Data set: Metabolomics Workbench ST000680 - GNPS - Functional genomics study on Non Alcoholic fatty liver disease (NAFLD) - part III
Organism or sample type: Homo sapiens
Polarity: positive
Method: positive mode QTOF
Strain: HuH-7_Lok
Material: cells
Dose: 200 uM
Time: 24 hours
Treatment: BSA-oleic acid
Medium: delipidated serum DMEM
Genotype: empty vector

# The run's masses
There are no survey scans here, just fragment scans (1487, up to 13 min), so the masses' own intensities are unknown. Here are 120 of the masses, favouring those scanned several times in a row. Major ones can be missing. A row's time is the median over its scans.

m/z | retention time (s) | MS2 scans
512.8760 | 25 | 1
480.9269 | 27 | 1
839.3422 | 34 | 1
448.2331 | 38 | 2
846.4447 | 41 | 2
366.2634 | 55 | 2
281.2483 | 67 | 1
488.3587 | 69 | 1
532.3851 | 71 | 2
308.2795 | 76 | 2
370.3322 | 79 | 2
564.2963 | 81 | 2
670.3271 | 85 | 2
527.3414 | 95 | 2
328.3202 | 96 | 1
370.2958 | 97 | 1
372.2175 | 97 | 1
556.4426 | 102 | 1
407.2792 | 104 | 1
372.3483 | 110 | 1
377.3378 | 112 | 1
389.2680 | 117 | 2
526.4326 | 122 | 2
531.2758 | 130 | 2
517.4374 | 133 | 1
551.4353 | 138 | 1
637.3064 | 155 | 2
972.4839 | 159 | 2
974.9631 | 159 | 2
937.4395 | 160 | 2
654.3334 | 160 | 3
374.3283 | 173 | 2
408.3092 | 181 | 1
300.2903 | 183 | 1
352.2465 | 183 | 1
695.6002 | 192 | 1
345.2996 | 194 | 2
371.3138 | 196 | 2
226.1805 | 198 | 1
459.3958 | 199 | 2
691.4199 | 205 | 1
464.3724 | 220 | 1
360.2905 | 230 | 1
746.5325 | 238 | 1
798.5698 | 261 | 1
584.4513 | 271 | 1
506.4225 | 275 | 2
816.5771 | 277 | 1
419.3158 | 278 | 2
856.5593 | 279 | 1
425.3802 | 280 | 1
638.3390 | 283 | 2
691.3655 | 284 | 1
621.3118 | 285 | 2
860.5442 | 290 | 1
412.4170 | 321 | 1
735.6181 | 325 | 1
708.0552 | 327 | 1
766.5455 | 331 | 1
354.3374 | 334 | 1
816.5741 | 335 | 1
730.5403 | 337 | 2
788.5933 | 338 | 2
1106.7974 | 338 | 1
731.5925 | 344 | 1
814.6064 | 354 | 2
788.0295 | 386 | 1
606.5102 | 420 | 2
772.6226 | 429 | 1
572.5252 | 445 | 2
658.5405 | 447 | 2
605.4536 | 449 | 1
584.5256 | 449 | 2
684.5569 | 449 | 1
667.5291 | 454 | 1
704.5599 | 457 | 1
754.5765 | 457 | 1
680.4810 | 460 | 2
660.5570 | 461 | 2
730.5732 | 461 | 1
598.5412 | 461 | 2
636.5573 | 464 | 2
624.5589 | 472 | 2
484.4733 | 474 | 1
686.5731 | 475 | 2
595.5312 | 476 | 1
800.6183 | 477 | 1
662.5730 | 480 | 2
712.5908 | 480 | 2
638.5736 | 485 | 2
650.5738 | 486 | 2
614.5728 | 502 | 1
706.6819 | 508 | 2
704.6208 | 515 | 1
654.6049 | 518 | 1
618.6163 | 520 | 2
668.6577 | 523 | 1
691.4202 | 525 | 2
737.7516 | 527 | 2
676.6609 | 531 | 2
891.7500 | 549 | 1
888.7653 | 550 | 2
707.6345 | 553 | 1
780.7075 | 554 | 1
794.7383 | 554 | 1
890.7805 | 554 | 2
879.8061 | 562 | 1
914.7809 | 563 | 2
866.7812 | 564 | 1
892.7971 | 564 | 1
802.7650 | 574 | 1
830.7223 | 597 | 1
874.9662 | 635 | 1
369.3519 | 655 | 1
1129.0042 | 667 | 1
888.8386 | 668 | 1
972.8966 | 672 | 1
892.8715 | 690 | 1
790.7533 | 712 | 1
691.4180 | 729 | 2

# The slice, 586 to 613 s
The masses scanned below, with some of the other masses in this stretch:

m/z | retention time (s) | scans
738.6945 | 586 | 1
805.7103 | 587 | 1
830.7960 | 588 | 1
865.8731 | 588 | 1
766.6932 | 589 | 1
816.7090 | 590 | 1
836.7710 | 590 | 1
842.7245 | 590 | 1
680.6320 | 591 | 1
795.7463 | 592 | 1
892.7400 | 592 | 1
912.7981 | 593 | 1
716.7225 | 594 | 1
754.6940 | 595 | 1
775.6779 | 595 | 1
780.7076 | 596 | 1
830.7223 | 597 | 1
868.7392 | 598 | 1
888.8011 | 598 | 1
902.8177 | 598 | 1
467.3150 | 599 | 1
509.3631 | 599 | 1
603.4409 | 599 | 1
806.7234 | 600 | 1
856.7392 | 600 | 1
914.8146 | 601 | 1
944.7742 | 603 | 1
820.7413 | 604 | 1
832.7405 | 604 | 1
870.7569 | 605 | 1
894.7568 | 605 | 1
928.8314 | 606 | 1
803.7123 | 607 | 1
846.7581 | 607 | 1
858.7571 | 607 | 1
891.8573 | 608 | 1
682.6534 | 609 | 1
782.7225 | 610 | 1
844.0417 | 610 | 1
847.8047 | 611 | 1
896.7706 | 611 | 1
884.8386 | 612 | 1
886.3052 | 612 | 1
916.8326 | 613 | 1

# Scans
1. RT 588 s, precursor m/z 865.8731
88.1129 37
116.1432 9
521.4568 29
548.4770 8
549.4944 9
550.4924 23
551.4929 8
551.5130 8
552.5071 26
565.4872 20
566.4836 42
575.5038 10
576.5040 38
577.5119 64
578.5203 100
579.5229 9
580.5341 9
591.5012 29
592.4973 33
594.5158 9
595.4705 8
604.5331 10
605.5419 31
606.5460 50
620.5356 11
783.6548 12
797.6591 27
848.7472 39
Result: Small ions: 116.1432 C7H18N+, 88.1129 C5H14N+.

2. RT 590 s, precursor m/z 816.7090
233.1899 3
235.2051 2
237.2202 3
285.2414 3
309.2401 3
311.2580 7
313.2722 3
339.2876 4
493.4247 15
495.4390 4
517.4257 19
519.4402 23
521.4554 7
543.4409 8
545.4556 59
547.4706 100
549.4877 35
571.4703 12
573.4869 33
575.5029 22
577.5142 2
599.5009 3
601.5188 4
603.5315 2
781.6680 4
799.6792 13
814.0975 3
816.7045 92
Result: Level 3: TG 48:4 | C51H90O6 | [M+NH4]+.
Peak formulas, by exact mass: 816.7045 = C51H94NO6+ precursor; 799.6792 = C51H91O6+ loss of NH3; 575.5029 = C37H67O4+; 573.4869 = C37H65O4+; 571.4703 = C37H63O4+; 549.4877 = C35H65O4+; 547.4706 = C35H63O4+; 545.4556 = C35H61O4+; 543.4409 = C35H59O4+; 521.4554 = C33H61O4+; 519.4402 = C33H59O4+; 517.4257 = C33H57O4+; 495.4390 = C31H59O4+; 493.4247 = C31H57O4+; 311.2580 = C19H35O3+

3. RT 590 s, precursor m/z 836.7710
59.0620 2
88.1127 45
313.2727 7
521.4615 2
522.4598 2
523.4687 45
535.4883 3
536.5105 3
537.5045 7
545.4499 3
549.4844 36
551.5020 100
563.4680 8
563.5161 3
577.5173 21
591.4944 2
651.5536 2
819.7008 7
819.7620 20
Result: Composition C52H102NO6+; not identified further. Confidence 0.93. Likely class: Glycerolipids.
Peak formulas, by exact mass: 577.5173 = C37H69O4+; 551.5020 = C35H67O4+; 549.4844 = C35H65O4+; 523.4687 = C33H63O4+; 313.2727 = C19H37O3+

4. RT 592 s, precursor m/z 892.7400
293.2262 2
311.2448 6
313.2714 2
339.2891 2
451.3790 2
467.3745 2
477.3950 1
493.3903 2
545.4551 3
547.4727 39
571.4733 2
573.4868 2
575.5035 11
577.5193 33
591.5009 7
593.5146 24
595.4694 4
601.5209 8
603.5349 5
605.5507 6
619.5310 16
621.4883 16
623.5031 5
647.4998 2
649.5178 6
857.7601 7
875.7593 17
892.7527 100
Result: triacylglycerol; TG 54:8; C57H94O6; [M+NH4]+.
Peak formulas, by exact mass: 649.5178 = C43H69O4+; 647.4998 = C43H67O4+; 623.5031 = C41H67O4+; 621.4883 = C41H65O4+; 619.5310 = C39H71O5+; 605.5507 = C39H73O4+; 603.5349 = C39H71O4+; 601.5209 = C39H69O4+; 595.4694 = C39H63O4+; 593.5146 = C37H69O5+; 577.5193 = C37H69O4+; 575.5035 = C37H67O4+; 573.4868 = C37H65O4+; 547.4727 = C35H63O4+; 545.4551 = C35H61O4+; 493.3903 = C30H53O5+; 467.3745 = C28H51O5+; 451.3790 = C28H51O4+; 339.2891 = C21H39O3+; 293.2262 = C22H29+

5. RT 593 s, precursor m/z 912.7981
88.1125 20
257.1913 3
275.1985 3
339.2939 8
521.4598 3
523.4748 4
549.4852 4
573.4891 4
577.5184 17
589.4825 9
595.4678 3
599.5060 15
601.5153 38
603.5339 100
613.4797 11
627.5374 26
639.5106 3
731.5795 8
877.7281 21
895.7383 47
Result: Composition C58H106NO6+; not identified further. Confidence 0.96. Likely class: Glycerolipids.
Peak formulas, by exact mass: 627.5374 = C41H71O4+; 613.4797 = C39H65O5+; 603.5339 = C39H71O4+; 601.5153 = C39H69O4+; 599.5060 = C39H67O4+; 589.4825 = C37H65O5+; 577.5184 = C37H69O4+

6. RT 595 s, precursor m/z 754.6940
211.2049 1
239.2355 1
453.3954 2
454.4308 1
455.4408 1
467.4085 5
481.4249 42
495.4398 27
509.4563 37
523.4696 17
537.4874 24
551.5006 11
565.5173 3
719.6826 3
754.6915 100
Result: Level 3: TG 43:0 | C46H88O6 | [M+NH4]+.
Peak formulas, by exact mass: 754.6915 = C46H92NO6+ precursor; 565.5173 = C36H69O4+ loss of C10H23NO2; 551.5006 = C35H67O4+; 537.4874 = C34H65O4+; 523.4696 = C33H63O4+; 509.4563 = C32H61O4+; 495.4398 = C31H59O4+; 481.4249 = C30H57O4+; 467.4085 = C29H55O4+

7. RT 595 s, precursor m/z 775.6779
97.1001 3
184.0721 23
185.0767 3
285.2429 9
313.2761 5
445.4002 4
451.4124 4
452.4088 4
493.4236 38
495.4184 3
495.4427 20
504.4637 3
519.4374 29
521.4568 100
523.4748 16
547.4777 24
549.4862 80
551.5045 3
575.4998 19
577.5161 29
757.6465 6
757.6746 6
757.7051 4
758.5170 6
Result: Likely formula C49H90O6 ([M+H]+, ion C49H91O6+). Confidence 0.97. Likely class: Glycerolipids.
Peak formulas, by exact mass: 757.6746 = C49H89O5+ loss of H2O; 577.5161 = C37H69O4+ loss of C12H22O2; 575.4998 = C37H67O4+; 549.4862 = C35H65O4+; 523.4748 = C33H63O4+; 521.4568 = C33H61O4+; 519.4374 = C33H59O4+; 495.4427 = C31H59O4+; 493.4236 = C31H57O4+; 285.2429 = C17H33O3+

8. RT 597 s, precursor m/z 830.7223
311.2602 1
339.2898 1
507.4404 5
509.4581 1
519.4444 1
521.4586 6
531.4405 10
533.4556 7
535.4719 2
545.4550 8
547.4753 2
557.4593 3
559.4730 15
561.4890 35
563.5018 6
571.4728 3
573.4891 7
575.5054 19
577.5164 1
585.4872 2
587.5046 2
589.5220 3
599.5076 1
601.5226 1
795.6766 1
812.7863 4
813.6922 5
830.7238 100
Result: triacylglycerol; TG 49:4; C52H92O6; [M+NH4]+.
Peak formulas, by exact mass: 830.7238 = C52H96NO6+ precursor; 813.6922 = C52H93O6+ loss of NH3; 589.5220 = C38H69O4+; 587.5046 = C38H67O4+; 585.4872 = C38H65O4+; 575.5054 = C37H67O4+; 573.4891 = C37H65O4+; 571.4728 = C37H63O4+; 563.5018 = C36H67O4+; 561.4890 = C36H65O4+; 559.4730 = C36H63O4+; 557.4593 = C36H61O4+; 547.4753 = C35H63O4+; 545.4550 = C35H61O4+; 535.4719 = C34H63O4+; 533.4556 = C34H61O4+; 531.4405 = C34H59O4+; 521.4586 = C33H61O4+; 507.4404 = C32H59O4+; 339.2898 = C21H39O3+

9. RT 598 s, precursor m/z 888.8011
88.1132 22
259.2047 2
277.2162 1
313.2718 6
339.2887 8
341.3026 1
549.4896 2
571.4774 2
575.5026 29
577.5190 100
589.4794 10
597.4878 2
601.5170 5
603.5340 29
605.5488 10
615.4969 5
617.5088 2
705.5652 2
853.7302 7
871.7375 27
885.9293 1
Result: Composition C56H106NO6+; not identified further. Confidence 0.91.
Peak formulas, by exact mass: 605.5488 = C39H73O4+; 603.5340 = C39H71O4+; 601.5170 = C39H69O4+; 589.4794 = C37H65O5+; 577.5190 = C37H69O4+; 575.5026 = C37H67O4+; 339.2887 = C21H39O3+; 313.2718 = C19H37O3+

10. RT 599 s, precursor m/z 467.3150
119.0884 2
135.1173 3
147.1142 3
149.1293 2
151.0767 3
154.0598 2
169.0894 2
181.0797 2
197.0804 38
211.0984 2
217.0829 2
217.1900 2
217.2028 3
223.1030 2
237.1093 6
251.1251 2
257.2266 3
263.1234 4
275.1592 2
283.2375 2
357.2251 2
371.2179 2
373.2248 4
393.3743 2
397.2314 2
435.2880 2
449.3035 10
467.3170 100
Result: Mass differences fit H2O to 449.3035. Small ions: 135.1173 C10H15+.

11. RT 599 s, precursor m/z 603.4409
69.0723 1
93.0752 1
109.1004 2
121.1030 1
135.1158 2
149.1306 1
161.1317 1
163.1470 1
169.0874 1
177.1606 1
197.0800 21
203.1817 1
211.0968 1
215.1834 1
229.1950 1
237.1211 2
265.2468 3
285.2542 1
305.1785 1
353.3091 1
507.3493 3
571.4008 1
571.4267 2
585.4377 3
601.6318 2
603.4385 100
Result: Small ions: 161.1317 C12H17+, 109.1004 C8H13+.

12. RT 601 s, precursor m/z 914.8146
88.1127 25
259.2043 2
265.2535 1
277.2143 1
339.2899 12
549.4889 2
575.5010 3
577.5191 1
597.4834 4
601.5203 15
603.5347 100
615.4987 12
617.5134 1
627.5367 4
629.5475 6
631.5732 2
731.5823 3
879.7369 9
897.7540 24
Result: Composition C58H108NO6+; not identified further. Confidence 0.99. Likely class: Glycerolipids.
Peak formulas, by exact mass: 629.5475 = C41H73O4+; 627.5367 = C41H71O4+; 615.4987 = C39H67O5+; 603.5347 = C39H71O4+; 601.5203 = C39H69O4+; 339.2899 = C21H39O3+

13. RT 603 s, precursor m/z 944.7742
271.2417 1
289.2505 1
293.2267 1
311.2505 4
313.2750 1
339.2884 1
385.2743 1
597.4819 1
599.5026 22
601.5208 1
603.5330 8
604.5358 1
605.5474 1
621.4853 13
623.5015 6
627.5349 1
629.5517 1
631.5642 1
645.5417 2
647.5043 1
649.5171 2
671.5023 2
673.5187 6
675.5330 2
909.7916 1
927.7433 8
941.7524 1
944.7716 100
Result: triacylglycerol; TG 58:10; C61H98O6; [M+NH4]+.
Peak formulas, by exact mass: 944.7716 = C61H102NO6+ precursor; 927.7433 = C61H99O6+ loss of NH3; 675.5330 = C45H71O4+; 673.5187 = C45H69O4+; 671.5023 = C45H67O4+; 649.5171 = C43H69O4+; 647.5043 = C43H67O4+; 645.5417 = C41H73O5+; 631.5642 = C41H75O4+; 629.5517 = C41H73O4+; 627.5349 = C41H71O4+; 623.5015 = C41H67O4+; 621.4853 = C41H65O4+; 605.5474 = C39H73O4+; 603.5330 = C39H71O4+; 601.5208 = C39H69O4+; 599.5026 = C39H67O4+; 385.2743 = C25H37O3+; 339.2884 = C21H39O3+; 313.2750 = C19H37O3+; 293.2267 = C22H29+

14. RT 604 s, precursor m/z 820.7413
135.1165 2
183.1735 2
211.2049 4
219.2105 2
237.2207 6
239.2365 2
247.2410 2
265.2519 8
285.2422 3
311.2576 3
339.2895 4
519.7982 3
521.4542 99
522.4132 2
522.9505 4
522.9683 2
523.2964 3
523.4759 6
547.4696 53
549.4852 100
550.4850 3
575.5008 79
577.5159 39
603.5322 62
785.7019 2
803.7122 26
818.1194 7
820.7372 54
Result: Lipid: TG 48:2 (C51H94O6, [M+NH4]+).
Peak formulas, by exact mass: 820.7372 = C51H98NO6+ precursor; 803.7122 = C51H95O6+ loss of NH3; 603.5322 = C39H71O4+; 577.5159 = C37H69O4+; 575.5008 = C37H67O4+; 549.4852 = C35H65O4+; 547.4696 = C35H63O4+; 521.4542 = C33H61O4+; 339.2895 = C21H39O3+; 265.2519 = C18H33O+; 237.2207 = C16H29O+

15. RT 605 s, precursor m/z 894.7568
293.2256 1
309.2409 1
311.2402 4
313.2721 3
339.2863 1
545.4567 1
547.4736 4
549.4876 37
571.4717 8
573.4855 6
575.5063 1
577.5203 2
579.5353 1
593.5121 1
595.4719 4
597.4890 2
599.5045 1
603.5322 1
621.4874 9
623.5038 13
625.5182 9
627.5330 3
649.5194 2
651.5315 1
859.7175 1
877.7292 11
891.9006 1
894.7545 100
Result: Lipid: TG 54:7 (C57H96O6, [M+NH4]+).
Peak formulas, by exact mass: 894.7545 = C57H100NO6+ precursor; 877.7292 = C57H97O6+ loss of NH3; 649.5194 = C43H69O4+; 627.5330 = C41H71O4+; 625.5182 = C41H69O4+; 623.5038 = C41H67O4+; 621.4874 = C41H65O4+; 597.4890 = C39H65O4+; 595.4719 = C39H63O4+; 577.5203 = C37H69O4+; 573.4855 = C37H65O4+; 571.4717 = C37H63O4+; 549.4876 = C35H65O4+; 547.4736 = C35H63O4+; 313.2721 = C19H37O3+

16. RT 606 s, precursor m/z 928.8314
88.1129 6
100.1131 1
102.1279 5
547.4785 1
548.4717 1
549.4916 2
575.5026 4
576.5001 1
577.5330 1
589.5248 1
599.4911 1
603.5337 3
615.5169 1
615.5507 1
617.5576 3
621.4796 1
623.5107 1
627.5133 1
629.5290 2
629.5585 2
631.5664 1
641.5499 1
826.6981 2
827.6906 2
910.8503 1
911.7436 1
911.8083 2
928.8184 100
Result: Composition C59H110NO6+; not identified further. Confidence 0.94. Likely class: Glycerolipids.
Peak formulas, by exact mass: 911.8083 = C59H107O6+ loss of NH3; 641.5499 = C42H73O4+; 631.5664 = C41H75O4+; 623.5107 = C37H69NO6+•; 603.5337 = C39H71O4+; 599.4911 = C38H65NO4+•; 576.5001 = C36H66NO4+; 575.5026 = C37H67O4+

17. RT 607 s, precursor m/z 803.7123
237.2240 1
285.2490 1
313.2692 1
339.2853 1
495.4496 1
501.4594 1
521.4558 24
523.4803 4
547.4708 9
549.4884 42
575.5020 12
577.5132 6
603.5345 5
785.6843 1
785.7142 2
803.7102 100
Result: Comes out with scan 14, and together they fit one molecule, C51H94O6, as [M+NH4]+ there and [M+H]+ here. So this ion is probably C51H95O6+.
Peak formulas, by exact mass: 803.7102 = C51H95O6+ precursor; 603.5345 = C39H71O4+; 575.5020 = C37H67O4+; 549.4884 = C35H65O4+; 547.4708 = C35H63O4+; 521.4558 = C33H61O4+

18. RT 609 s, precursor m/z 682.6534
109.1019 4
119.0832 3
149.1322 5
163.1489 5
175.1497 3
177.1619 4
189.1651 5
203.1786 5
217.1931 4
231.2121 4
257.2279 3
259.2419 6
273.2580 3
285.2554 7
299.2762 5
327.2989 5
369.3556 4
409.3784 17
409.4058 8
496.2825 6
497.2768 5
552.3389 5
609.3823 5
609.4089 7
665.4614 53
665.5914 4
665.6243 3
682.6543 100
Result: Small ions: 163.1489 C12H19+, 149.1322 C11H17+, 109.1019 C8H13+.

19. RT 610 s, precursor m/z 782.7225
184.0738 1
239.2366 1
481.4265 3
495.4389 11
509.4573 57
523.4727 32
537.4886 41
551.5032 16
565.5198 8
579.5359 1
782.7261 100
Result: triacylglycerol; TG 45:0; C48H92O6; [M+NH4]+. Sum composition; the individual chains are not resolved.
Peak formulas, by exact mass: 782.7261 = C48H96NO6+ precursor; 565.5198 = C36H69O4+; 551.5032 = C35H67O4+; 537.4886 = C34H65O4+; 523.4727 = C33H63O4+; 509.4573 = C32H61O4+; 495.4389 = C31H59O4+; 481.4265 = C30H57O4+

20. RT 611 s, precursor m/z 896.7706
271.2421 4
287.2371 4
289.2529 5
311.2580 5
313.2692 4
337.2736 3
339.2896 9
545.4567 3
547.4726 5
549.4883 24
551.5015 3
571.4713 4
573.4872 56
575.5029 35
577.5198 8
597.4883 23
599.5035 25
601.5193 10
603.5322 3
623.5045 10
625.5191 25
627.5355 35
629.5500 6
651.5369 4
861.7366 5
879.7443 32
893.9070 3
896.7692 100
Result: [M+NH4]+ of TG 54:6, C57H98O6 (rule-based lipid annotation).
Peak formulas, by exact mass: 896.7692 = C57H102NO6+ precursor; 879.7443 = C57H99O6+ loss of NH3; 861.7366 = C57H97O5+ loss of H2O + NH3; 651.5369 = C43H71O4+; 629.5500 = C41H73O4+; 627.5355 = C41H71O4+; 625.5191 = C41H69O4+; 623.5045 = C41H67O4+; 603.5322 = C39H71O4+; 601.5193 = C39H69O4+; 599.5035 = C39H67O4+; 597.4883 = C39H65O4+; 577.5198 = C37H69O4+; 575.5029 = C37H67O4+; 573.4872 = C37H65O4+; 571.4713 = C37H63O4+; 551.5015 = C35H67O4+; 549.4883 = C35H65O4+; 547.4726 = C35H63O4+; 545.4567 = C35H61O4+; 339.2896 = C21H39O3+; 337.2736 = C21H37O3+; 311.2580 = C19H35O3+; 289.2529 = C20H33O+; 287.2371 = C20H31O+; 271.2421 = C20H31+

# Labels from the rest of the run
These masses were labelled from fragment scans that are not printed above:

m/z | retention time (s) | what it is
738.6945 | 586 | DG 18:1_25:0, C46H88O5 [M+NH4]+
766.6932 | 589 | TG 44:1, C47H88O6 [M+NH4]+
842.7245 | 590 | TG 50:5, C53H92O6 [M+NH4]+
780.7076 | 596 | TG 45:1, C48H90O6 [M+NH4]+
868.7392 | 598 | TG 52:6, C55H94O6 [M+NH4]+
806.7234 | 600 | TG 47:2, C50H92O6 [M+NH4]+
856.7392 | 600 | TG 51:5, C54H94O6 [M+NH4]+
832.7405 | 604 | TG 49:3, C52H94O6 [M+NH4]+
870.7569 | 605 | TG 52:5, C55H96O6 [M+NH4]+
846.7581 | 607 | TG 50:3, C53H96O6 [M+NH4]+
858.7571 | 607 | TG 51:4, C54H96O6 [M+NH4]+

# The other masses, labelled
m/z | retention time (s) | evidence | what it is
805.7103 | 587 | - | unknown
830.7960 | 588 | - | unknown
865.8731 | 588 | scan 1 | unknown
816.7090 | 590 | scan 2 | TG 48:4, C51H90O6 [M+NH4]+
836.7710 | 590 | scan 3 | C52H102NO6+
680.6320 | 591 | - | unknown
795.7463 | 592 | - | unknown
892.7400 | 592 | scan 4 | TG 54:8, C57H94O6 [M+NH4]+
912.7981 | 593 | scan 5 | C58H106NO6+
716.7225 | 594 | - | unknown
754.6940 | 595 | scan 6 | TG 43:0, C46H88O6 [M+NH4]+
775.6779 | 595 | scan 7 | probably C49H90O6 [M+H]+
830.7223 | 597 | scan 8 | TG 49:4, C52H92O6 [M+NH4]+
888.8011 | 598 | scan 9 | C56H106NO6+
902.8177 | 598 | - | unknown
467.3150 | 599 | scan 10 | unknown
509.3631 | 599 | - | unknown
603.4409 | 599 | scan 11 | unknown
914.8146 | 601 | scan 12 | C58H108NO6+
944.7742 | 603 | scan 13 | TG 58:10, C61H98O6 [M+NH4]+
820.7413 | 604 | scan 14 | TG 48:2, C51H94O6 [M+NH4]+
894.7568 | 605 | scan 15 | TG 54:7, C57H96O6 [M+NH4]+
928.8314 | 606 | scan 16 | C59H110NO6+
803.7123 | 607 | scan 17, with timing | probably [M+H]+ of the molecule that gives 820.7413 (TG 48:2)
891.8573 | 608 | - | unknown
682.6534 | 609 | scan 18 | unknown
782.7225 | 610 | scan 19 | TG 45:0, C48H92O6 [M+NH4]+
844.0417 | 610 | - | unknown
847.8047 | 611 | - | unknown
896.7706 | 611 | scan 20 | TG 54:6, C57H98O6 [M+NH4]+
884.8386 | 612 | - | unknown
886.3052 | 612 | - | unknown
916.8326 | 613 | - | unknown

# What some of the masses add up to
- At 604 s, 2 masses probably come from one molecule, TG 48:2 (C51H94O6): 820.7413 [M+NH4]+ and 803.7123 [M+H]+.